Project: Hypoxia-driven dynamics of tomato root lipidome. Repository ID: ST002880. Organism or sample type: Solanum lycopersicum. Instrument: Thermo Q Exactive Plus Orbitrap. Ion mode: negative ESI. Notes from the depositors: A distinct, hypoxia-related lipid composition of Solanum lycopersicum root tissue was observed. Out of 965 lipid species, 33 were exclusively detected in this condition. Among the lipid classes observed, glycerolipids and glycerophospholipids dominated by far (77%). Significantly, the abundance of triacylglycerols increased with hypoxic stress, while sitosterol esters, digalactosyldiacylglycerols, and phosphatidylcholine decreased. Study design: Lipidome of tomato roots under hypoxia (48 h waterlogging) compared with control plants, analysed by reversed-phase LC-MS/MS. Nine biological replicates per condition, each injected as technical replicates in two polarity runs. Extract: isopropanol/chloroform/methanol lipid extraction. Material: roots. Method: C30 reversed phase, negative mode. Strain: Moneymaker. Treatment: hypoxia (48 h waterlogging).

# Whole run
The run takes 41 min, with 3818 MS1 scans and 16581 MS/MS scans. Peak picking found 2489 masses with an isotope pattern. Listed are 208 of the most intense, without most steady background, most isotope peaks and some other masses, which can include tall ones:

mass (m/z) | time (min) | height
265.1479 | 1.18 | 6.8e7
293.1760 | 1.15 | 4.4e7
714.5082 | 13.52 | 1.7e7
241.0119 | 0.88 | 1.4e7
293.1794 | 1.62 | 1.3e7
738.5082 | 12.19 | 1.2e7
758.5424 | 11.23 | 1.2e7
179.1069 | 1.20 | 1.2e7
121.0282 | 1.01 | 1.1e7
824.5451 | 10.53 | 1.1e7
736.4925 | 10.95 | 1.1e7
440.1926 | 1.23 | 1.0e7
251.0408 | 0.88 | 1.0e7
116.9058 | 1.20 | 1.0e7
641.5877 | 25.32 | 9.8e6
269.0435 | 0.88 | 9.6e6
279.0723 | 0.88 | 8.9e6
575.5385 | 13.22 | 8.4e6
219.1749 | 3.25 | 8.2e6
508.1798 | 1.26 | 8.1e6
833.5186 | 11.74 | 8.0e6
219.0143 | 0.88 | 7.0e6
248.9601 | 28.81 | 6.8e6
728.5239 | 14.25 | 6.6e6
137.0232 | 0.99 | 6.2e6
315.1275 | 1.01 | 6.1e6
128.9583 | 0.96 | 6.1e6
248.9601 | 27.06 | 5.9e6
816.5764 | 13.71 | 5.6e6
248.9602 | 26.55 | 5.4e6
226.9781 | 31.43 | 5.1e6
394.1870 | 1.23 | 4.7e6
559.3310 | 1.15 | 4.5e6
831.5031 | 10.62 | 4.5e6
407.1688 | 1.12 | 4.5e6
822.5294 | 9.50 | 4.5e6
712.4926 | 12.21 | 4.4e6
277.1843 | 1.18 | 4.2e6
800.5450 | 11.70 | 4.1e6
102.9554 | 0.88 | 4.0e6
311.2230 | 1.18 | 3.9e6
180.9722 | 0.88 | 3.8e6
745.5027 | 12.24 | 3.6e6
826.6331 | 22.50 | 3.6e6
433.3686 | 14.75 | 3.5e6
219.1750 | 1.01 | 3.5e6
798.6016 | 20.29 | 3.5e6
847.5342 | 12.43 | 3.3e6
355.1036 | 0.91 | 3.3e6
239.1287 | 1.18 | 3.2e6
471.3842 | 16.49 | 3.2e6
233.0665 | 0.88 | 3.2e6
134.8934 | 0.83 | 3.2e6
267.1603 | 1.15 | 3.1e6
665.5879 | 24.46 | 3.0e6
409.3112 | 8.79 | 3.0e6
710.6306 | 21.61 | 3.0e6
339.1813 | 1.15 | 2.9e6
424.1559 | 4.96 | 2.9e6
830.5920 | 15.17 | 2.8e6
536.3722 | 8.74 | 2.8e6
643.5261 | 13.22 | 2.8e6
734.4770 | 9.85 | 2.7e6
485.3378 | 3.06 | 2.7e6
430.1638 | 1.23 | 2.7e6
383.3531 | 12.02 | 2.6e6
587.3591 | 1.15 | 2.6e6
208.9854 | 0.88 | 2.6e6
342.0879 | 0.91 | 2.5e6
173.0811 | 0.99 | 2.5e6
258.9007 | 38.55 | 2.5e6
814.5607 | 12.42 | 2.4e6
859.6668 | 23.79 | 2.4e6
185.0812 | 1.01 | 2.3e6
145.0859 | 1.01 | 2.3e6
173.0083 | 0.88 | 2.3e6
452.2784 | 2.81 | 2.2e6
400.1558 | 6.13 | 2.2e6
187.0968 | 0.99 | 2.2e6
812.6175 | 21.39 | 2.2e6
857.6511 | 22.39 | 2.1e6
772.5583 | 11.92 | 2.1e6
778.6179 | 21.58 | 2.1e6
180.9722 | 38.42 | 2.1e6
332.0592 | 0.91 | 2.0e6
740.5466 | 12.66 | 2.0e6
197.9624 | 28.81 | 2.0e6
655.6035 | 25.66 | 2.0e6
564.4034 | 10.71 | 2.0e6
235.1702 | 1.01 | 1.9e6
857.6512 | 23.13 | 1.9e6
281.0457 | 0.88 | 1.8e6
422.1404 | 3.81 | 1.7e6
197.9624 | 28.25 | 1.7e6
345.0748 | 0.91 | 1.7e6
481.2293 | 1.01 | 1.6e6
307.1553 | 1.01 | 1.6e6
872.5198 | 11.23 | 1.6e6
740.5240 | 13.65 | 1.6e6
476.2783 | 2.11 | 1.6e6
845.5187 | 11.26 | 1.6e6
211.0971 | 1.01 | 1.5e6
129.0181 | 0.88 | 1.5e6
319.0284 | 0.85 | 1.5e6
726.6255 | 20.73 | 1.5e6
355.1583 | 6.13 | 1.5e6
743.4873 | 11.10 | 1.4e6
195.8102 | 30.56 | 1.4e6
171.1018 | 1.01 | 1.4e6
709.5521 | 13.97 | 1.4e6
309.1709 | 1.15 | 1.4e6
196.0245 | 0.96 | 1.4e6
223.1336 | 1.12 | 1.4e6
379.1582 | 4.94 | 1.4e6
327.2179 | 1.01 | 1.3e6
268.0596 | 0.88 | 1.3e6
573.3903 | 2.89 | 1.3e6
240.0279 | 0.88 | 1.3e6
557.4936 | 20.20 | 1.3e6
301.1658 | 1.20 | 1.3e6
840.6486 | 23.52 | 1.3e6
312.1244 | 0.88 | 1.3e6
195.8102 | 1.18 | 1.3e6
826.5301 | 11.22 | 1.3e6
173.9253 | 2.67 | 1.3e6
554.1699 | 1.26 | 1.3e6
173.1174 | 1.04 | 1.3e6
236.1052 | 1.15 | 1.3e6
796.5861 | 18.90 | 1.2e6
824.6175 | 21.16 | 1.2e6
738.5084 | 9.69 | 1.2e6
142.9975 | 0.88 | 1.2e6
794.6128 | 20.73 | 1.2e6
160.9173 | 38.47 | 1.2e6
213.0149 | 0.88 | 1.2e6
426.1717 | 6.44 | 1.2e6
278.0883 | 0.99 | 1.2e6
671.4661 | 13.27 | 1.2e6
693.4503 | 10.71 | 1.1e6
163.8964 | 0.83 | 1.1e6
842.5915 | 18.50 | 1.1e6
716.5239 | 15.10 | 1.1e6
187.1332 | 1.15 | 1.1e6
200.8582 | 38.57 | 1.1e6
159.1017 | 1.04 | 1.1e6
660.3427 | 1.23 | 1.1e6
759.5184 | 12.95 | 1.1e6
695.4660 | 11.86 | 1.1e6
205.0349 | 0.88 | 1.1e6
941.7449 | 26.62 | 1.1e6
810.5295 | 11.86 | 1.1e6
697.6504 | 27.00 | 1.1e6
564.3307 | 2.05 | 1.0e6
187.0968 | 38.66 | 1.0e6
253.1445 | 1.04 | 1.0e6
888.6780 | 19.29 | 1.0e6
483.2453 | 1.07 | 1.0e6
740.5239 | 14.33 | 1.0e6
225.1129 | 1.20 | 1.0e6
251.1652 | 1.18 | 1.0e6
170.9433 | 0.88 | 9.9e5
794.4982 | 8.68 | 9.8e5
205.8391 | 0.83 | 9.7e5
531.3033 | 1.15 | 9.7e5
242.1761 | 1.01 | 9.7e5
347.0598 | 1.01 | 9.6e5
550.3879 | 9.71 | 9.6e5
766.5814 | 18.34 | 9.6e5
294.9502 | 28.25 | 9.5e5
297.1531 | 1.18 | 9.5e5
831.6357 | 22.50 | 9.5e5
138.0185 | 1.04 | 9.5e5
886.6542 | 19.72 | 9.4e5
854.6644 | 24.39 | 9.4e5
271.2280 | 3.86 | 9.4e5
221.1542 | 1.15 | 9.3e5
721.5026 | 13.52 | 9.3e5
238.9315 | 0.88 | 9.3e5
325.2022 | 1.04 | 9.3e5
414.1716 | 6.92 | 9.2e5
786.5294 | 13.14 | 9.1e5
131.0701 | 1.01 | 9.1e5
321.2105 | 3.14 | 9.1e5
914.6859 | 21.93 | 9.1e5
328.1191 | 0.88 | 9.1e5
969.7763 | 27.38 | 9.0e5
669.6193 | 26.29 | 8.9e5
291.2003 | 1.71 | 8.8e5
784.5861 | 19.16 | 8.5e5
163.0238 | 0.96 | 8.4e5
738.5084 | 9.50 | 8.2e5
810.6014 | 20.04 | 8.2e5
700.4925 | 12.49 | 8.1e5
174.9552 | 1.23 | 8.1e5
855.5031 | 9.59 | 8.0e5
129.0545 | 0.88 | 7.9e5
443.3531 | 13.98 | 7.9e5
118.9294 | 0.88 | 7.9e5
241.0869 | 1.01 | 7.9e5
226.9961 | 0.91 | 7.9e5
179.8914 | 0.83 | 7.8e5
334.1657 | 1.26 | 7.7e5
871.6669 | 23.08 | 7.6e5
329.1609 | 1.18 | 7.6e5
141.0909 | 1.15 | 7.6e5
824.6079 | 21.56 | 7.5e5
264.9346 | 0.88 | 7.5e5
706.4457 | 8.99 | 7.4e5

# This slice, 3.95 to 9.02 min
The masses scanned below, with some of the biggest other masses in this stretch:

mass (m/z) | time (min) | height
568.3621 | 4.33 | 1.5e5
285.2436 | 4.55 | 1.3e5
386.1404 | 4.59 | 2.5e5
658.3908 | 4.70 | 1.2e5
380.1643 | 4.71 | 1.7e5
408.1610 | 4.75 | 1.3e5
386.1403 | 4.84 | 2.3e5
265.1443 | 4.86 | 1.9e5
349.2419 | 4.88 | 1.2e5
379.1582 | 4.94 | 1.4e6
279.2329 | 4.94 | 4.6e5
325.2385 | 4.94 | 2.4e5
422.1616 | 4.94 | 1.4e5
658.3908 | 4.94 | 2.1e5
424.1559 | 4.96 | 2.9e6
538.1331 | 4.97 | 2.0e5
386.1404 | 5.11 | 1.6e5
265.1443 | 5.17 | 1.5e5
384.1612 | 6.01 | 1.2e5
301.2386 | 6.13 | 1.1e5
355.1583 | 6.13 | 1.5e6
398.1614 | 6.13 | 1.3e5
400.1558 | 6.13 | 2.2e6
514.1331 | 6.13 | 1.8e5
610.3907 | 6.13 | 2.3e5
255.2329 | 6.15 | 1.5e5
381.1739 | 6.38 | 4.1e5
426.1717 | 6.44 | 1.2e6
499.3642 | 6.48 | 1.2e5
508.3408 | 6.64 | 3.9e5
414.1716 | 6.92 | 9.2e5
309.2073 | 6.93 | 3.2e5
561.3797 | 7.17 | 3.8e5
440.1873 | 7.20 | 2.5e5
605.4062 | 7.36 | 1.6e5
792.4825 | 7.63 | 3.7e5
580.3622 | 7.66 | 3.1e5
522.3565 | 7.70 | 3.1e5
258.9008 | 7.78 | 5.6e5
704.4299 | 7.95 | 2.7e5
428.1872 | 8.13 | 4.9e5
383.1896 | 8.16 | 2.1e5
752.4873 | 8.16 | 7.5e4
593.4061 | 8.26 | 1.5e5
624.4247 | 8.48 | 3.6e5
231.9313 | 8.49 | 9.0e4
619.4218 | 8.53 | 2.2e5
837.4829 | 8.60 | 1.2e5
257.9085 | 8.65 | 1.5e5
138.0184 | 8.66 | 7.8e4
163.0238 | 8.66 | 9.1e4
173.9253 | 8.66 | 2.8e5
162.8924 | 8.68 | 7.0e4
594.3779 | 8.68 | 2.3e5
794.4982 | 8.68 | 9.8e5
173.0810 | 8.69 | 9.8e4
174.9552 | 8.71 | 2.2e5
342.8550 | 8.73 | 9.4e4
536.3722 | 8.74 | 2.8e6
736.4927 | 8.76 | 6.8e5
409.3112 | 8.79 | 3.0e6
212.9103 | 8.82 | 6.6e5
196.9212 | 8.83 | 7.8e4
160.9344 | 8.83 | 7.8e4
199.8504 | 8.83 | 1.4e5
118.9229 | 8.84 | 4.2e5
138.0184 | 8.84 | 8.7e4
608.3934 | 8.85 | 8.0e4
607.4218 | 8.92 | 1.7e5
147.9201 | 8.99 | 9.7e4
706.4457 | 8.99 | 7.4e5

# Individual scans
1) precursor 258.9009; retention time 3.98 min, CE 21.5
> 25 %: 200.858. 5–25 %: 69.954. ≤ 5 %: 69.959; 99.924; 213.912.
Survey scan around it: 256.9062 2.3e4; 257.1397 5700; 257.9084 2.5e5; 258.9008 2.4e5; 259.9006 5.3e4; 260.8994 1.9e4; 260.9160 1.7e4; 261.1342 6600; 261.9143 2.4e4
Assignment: Reads as inorganic or metal-containing ion. This scan alone may not settle the call.

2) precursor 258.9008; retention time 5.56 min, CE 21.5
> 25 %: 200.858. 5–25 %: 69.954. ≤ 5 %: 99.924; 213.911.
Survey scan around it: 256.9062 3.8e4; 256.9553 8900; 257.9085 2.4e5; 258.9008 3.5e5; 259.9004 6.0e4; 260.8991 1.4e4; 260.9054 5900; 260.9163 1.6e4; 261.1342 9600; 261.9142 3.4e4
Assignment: Reads as inorganic or metal-containing ion. This scan alone may not settle the call.

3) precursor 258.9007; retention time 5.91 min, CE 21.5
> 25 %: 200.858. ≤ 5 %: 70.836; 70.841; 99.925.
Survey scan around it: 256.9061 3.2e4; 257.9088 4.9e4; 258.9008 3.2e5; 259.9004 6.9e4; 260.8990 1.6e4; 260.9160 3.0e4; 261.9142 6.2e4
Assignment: Reads as inorganic or metal-containing ion. This scan alone may not settle the call.

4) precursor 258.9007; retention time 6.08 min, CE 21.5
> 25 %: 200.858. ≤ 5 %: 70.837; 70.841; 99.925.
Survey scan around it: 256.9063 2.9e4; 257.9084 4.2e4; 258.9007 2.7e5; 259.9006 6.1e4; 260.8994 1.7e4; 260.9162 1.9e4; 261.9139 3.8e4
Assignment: Reads as inorganic or metal-containing ion. This scan alone may not settle the call.

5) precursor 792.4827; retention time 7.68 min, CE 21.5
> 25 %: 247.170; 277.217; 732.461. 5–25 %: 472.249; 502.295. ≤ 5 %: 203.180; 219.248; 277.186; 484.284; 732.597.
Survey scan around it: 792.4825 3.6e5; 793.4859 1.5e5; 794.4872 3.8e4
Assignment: Level 3: PC 16:4_18:3 | C42H70NO8P | [M+HCOO]-. Double-bond positions are not determined.
Assigned peaks:
  732.461 C41H67NO8P- (loss of C2H4O2)
  502.295 C25H45NO7P-
  277.217 C18H29O2-
  247.170 C16H23O2-
  203.180 C15H23-

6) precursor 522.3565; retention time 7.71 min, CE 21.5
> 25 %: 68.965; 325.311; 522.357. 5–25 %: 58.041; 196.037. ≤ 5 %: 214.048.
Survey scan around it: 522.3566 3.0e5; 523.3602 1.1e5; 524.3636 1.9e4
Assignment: Fragments are those of a lysophosphatidylethanolamine. Mass fits LPE 21:0, C26H54NO7P, as [M-H]-.
Assigned peaks:
  522.357 precursor
  325.311 C21H41O2- (loss of C5H12NO5P)
  196.037 C5H11NO5P-

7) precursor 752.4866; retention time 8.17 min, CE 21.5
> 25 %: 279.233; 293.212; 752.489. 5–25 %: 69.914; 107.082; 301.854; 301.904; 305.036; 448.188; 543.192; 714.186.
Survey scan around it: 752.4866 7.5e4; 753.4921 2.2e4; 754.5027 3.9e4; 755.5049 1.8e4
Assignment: Tentatively the lipid PE 36:5;O (C41H72NO9P, [M-H]-).
Assigned peaks:
  752.489 precursor
  293.212 C18H29O3-
  279.233 C18H31O2-

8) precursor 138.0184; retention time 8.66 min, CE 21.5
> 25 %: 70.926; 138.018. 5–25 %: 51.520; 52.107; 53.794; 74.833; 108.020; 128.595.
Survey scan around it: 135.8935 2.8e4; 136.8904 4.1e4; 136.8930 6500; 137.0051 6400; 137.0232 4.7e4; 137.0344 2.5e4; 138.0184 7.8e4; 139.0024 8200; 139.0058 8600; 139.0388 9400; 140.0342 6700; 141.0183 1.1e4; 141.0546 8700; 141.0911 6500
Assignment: Reads as inorganic or metal-containing ion. This scan alone may not settle the call.

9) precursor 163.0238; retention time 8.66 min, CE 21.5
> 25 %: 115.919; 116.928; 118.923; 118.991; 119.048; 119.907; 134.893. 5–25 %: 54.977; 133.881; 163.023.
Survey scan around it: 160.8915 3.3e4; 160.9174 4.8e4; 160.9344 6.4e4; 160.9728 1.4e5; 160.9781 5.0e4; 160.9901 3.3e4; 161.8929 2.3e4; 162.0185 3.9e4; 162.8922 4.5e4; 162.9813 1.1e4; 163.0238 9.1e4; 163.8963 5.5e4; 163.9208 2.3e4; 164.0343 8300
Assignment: Reads as inorganic or metal-containing ion.

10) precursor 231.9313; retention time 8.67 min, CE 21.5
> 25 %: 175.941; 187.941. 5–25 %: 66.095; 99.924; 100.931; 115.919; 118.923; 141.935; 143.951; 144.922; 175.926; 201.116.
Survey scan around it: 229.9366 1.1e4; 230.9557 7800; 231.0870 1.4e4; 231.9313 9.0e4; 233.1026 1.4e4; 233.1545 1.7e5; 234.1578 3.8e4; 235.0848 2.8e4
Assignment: Reads as inorganic or metal-containing ion.

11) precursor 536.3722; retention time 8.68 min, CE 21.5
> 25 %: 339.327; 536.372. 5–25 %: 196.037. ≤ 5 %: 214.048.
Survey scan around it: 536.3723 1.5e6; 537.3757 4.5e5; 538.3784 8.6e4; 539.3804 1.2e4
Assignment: Tentatively the lipid LPE 22:0 (C27H56NO7P, [M-H]-).
Assigned peaks:
  536.372 precursor
  339.327 C22H43O2- (loss of C5H12NO5P)
  196.037 C5H11NO5P-

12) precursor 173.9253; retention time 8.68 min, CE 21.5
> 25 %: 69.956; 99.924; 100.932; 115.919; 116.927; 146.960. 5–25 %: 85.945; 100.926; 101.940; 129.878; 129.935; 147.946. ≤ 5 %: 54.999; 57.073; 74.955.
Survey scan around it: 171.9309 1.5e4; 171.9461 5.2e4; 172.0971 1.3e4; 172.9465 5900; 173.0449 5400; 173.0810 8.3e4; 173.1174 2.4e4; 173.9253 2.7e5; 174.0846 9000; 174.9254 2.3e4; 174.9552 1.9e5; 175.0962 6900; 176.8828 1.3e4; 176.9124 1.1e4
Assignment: Reads as inorganic or metal-containing ion.

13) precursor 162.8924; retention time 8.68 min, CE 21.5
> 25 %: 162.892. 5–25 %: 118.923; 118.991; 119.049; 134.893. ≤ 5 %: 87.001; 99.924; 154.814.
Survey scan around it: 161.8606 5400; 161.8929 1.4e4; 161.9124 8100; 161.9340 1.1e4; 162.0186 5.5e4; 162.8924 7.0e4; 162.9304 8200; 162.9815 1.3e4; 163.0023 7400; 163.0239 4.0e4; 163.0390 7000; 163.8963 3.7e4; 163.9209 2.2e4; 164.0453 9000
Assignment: Reads as inorganic or metal-containing ion. The spectrum may be mixed.

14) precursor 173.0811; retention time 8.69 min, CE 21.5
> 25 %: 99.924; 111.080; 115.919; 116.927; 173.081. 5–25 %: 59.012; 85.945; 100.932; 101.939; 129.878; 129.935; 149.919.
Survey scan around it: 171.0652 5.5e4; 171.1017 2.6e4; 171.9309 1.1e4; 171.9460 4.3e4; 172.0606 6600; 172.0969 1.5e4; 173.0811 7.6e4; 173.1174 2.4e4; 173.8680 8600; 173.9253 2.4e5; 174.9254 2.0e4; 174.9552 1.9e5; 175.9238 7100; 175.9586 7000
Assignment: Reads as inorganic or metal-containing ion.

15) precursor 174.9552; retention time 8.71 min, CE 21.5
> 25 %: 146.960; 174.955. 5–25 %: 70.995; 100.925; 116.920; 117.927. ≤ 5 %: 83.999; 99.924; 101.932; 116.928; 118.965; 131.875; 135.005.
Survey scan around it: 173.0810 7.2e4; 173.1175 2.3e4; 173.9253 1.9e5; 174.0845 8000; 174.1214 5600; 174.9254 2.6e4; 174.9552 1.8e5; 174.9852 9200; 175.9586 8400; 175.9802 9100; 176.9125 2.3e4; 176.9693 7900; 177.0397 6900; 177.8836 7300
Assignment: Reads as inorganic or metal-containing ion.

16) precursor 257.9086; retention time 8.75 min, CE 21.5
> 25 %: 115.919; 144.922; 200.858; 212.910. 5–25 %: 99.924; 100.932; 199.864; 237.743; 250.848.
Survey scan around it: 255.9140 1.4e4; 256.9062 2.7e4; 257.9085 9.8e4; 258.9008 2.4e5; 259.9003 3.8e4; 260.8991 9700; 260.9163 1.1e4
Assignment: Reads as inorganic or metal-containing ion.

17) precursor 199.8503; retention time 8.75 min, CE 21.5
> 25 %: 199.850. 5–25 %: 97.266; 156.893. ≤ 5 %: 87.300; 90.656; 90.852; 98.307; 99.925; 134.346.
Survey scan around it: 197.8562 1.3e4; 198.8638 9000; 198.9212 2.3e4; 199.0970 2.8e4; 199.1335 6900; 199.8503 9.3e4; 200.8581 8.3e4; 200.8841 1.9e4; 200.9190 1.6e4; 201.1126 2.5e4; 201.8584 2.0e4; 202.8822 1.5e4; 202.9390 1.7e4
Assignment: Reads as inorganic or metal-containing ion. This scan alone may not settle the call.

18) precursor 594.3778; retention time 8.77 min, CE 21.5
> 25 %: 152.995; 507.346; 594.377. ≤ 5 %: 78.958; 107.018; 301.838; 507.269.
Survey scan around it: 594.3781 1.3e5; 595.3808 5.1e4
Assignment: Likely the lipid PS O-23:0 (C29H58NO9P, [M-H]-).
Assigned peaks:
  594.377 precursor
  507.346 C26H52O7P- (loss of C3H5NO2)

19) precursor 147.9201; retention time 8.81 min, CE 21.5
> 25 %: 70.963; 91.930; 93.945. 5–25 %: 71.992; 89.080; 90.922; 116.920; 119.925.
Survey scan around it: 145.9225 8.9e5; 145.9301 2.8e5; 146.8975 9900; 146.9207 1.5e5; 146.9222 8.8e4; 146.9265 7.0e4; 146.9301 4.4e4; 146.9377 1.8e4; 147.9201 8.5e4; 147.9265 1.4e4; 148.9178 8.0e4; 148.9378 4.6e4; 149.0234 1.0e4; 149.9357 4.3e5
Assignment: Reads as inorganic or metal-containing ion.

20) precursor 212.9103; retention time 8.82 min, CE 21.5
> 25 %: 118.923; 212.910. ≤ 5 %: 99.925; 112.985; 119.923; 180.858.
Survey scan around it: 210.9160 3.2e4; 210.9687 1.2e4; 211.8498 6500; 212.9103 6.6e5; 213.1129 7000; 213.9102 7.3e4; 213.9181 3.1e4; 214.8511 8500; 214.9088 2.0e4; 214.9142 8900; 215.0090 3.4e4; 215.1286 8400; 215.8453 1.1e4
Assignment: Reads as inorganic or metal-containing ion.

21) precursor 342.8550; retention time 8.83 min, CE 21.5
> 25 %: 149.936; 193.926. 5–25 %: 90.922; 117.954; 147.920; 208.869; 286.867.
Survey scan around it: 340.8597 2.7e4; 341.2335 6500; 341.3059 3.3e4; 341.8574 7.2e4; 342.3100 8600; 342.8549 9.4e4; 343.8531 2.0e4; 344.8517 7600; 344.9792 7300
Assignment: Reads as inorganic or metal-containing ion.

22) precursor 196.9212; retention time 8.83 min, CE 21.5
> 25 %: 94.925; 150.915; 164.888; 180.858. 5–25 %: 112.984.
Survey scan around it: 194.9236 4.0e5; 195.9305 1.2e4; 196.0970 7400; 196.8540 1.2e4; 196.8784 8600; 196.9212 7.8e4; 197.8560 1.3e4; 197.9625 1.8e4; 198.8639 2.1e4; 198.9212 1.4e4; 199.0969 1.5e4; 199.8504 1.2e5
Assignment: Reads as inorganic or metal-containing ion.

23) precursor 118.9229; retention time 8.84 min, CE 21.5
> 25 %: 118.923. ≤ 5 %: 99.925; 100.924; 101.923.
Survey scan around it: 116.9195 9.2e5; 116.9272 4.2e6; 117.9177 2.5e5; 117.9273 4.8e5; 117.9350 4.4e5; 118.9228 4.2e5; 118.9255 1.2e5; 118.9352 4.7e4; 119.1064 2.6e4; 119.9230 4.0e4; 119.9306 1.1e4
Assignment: Reads as inorganic or metal-containing ion.

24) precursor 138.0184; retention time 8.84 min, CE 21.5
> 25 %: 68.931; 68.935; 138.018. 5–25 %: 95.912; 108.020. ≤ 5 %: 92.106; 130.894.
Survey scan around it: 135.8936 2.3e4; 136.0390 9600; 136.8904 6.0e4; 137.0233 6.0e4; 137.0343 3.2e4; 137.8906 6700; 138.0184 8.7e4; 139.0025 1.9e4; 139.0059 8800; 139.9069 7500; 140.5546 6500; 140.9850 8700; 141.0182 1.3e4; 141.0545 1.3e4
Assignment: Reads as inorganic or metal-containing ion.

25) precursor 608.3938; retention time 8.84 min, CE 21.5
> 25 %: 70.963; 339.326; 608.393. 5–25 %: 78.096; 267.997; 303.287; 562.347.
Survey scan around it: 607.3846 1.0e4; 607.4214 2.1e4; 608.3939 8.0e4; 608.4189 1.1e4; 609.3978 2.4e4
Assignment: Ion formula probably C30H59NO9P-. This scan alone may not settle the call.
Assigned peaks:
  608.393 precursor
  339.326 C22H43O2-

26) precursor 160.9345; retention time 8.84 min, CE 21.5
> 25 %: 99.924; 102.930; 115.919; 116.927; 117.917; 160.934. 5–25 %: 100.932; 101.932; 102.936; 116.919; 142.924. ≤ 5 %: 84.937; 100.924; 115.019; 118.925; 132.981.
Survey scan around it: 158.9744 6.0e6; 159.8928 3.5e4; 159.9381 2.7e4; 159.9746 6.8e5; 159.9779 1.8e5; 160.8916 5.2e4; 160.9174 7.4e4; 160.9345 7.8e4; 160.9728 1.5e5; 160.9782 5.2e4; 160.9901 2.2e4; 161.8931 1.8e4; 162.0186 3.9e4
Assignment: Reads as inorganic or metal-containing ion. The spectrum may be mixed.

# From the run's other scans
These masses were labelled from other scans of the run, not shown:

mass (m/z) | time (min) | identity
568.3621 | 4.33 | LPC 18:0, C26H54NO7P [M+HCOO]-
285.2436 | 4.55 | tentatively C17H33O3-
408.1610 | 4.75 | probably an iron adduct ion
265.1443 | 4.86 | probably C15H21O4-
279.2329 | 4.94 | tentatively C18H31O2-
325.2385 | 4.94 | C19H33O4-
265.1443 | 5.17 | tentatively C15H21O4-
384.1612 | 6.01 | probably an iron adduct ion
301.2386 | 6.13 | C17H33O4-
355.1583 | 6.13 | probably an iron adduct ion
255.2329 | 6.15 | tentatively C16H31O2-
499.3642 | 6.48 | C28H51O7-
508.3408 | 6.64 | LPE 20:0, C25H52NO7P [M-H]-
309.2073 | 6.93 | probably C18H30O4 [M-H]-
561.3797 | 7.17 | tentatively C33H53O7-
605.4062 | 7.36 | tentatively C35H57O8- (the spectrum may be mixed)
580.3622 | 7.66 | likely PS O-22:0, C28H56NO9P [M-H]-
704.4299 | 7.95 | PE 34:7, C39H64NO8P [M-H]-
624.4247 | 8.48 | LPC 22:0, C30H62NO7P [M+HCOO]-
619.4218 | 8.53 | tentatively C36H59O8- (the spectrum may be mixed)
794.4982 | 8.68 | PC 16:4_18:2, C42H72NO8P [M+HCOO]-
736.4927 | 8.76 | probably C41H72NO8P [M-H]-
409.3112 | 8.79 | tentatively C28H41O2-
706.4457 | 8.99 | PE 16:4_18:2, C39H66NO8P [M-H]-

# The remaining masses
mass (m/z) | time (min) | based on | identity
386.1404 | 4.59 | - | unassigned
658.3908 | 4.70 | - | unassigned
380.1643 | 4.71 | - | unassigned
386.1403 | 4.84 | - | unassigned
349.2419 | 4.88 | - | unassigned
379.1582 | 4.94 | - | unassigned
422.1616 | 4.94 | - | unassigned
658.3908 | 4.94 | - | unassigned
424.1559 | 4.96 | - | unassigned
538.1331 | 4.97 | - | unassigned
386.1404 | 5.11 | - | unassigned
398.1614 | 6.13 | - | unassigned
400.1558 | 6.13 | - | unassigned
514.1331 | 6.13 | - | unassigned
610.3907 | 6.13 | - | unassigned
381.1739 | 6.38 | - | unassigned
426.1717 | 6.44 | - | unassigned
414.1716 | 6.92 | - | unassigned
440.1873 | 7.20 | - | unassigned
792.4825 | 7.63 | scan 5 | PC 16:4_18:3, C42H70NO8P [M+HCOO]-
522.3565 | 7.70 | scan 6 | LPE 21:0, C26H54NO7P [M-H]-
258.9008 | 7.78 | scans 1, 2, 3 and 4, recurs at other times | probably an inorganic or metal-containing ion (perhaps background, or a peak's tail)
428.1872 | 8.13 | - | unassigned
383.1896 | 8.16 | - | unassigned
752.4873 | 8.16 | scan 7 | tentatively PE 36:5;O, C41H72NO9P [M-H]-
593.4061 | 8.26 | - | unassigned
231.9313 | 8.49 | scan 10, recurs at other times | probably an inorganic or metal-containing ion (perhaps background, or a peak's tail)
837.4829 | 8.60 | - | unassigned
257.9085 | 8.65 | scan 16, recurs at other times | probably an inorganic or metal-containing ion (perhaps background, or a peak's tail)
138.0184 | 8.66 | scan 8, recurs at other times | probably an inorganic or metal-containing ion (perhaps background, or a peak's tail)
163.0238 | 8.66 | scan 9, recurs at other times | probably an inorganic or metal-containing ion (perhaps background, or a peak's tail)
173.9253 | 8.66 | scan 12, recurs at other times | probably an inorganic or metal-containing ion (perhaps background, or a peak's tail)
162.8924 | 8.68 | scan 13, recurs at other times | probably an inorganic or metal-containing ion (perhaps background, or a peak's tail)
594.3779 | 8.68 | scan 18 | likely PS O-23:0, C29H58NO9P [M-H]-
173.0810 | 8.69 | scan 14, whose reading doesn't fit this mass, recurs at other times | unassigned (perhaps background, or a peak's tail)
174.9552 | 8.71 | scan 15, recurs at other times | probably an inorganic or metal-containing ion (perhaps background, or a peak's tail)
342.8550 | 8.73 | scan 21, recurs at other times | probably an inorganic or metal-containing ion (perhaps background, or a peak's tail)
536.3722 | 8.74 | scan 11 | tentatively LPE 22:0, C27H56NO7P [M-H]-
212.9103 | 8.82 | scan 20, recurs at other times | probably an inorganic or metal-containing ion (perhaps background, or a peak's tail)
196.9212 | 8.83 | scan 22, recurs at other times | probably an inorganic or metal-containing ion (perhaps background, or a peak's tail)
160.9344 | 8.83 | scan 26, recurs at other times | probably an inorganic or metal-containing ion (perhaps background, or a peak's tail)
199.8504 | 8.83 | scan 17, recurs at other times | probably an inorganic or metal-containing ion (perhaps background, or a peak's tail)
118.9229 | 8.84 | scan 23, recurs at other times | probably an inorganic or metal-containing ion (perhaps background, or a peak's tail)
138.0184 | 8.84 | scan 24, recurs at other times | probably an inorganic or metal-containing ion (perhaps background, or a peak's tail)
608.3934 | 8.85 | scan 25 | tentatively C30H59NO9P-
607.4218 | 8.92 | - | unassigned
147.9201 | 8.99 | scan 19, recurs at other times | probably an inorganic or metal-containing ion (perhaps background, or a peak's tail)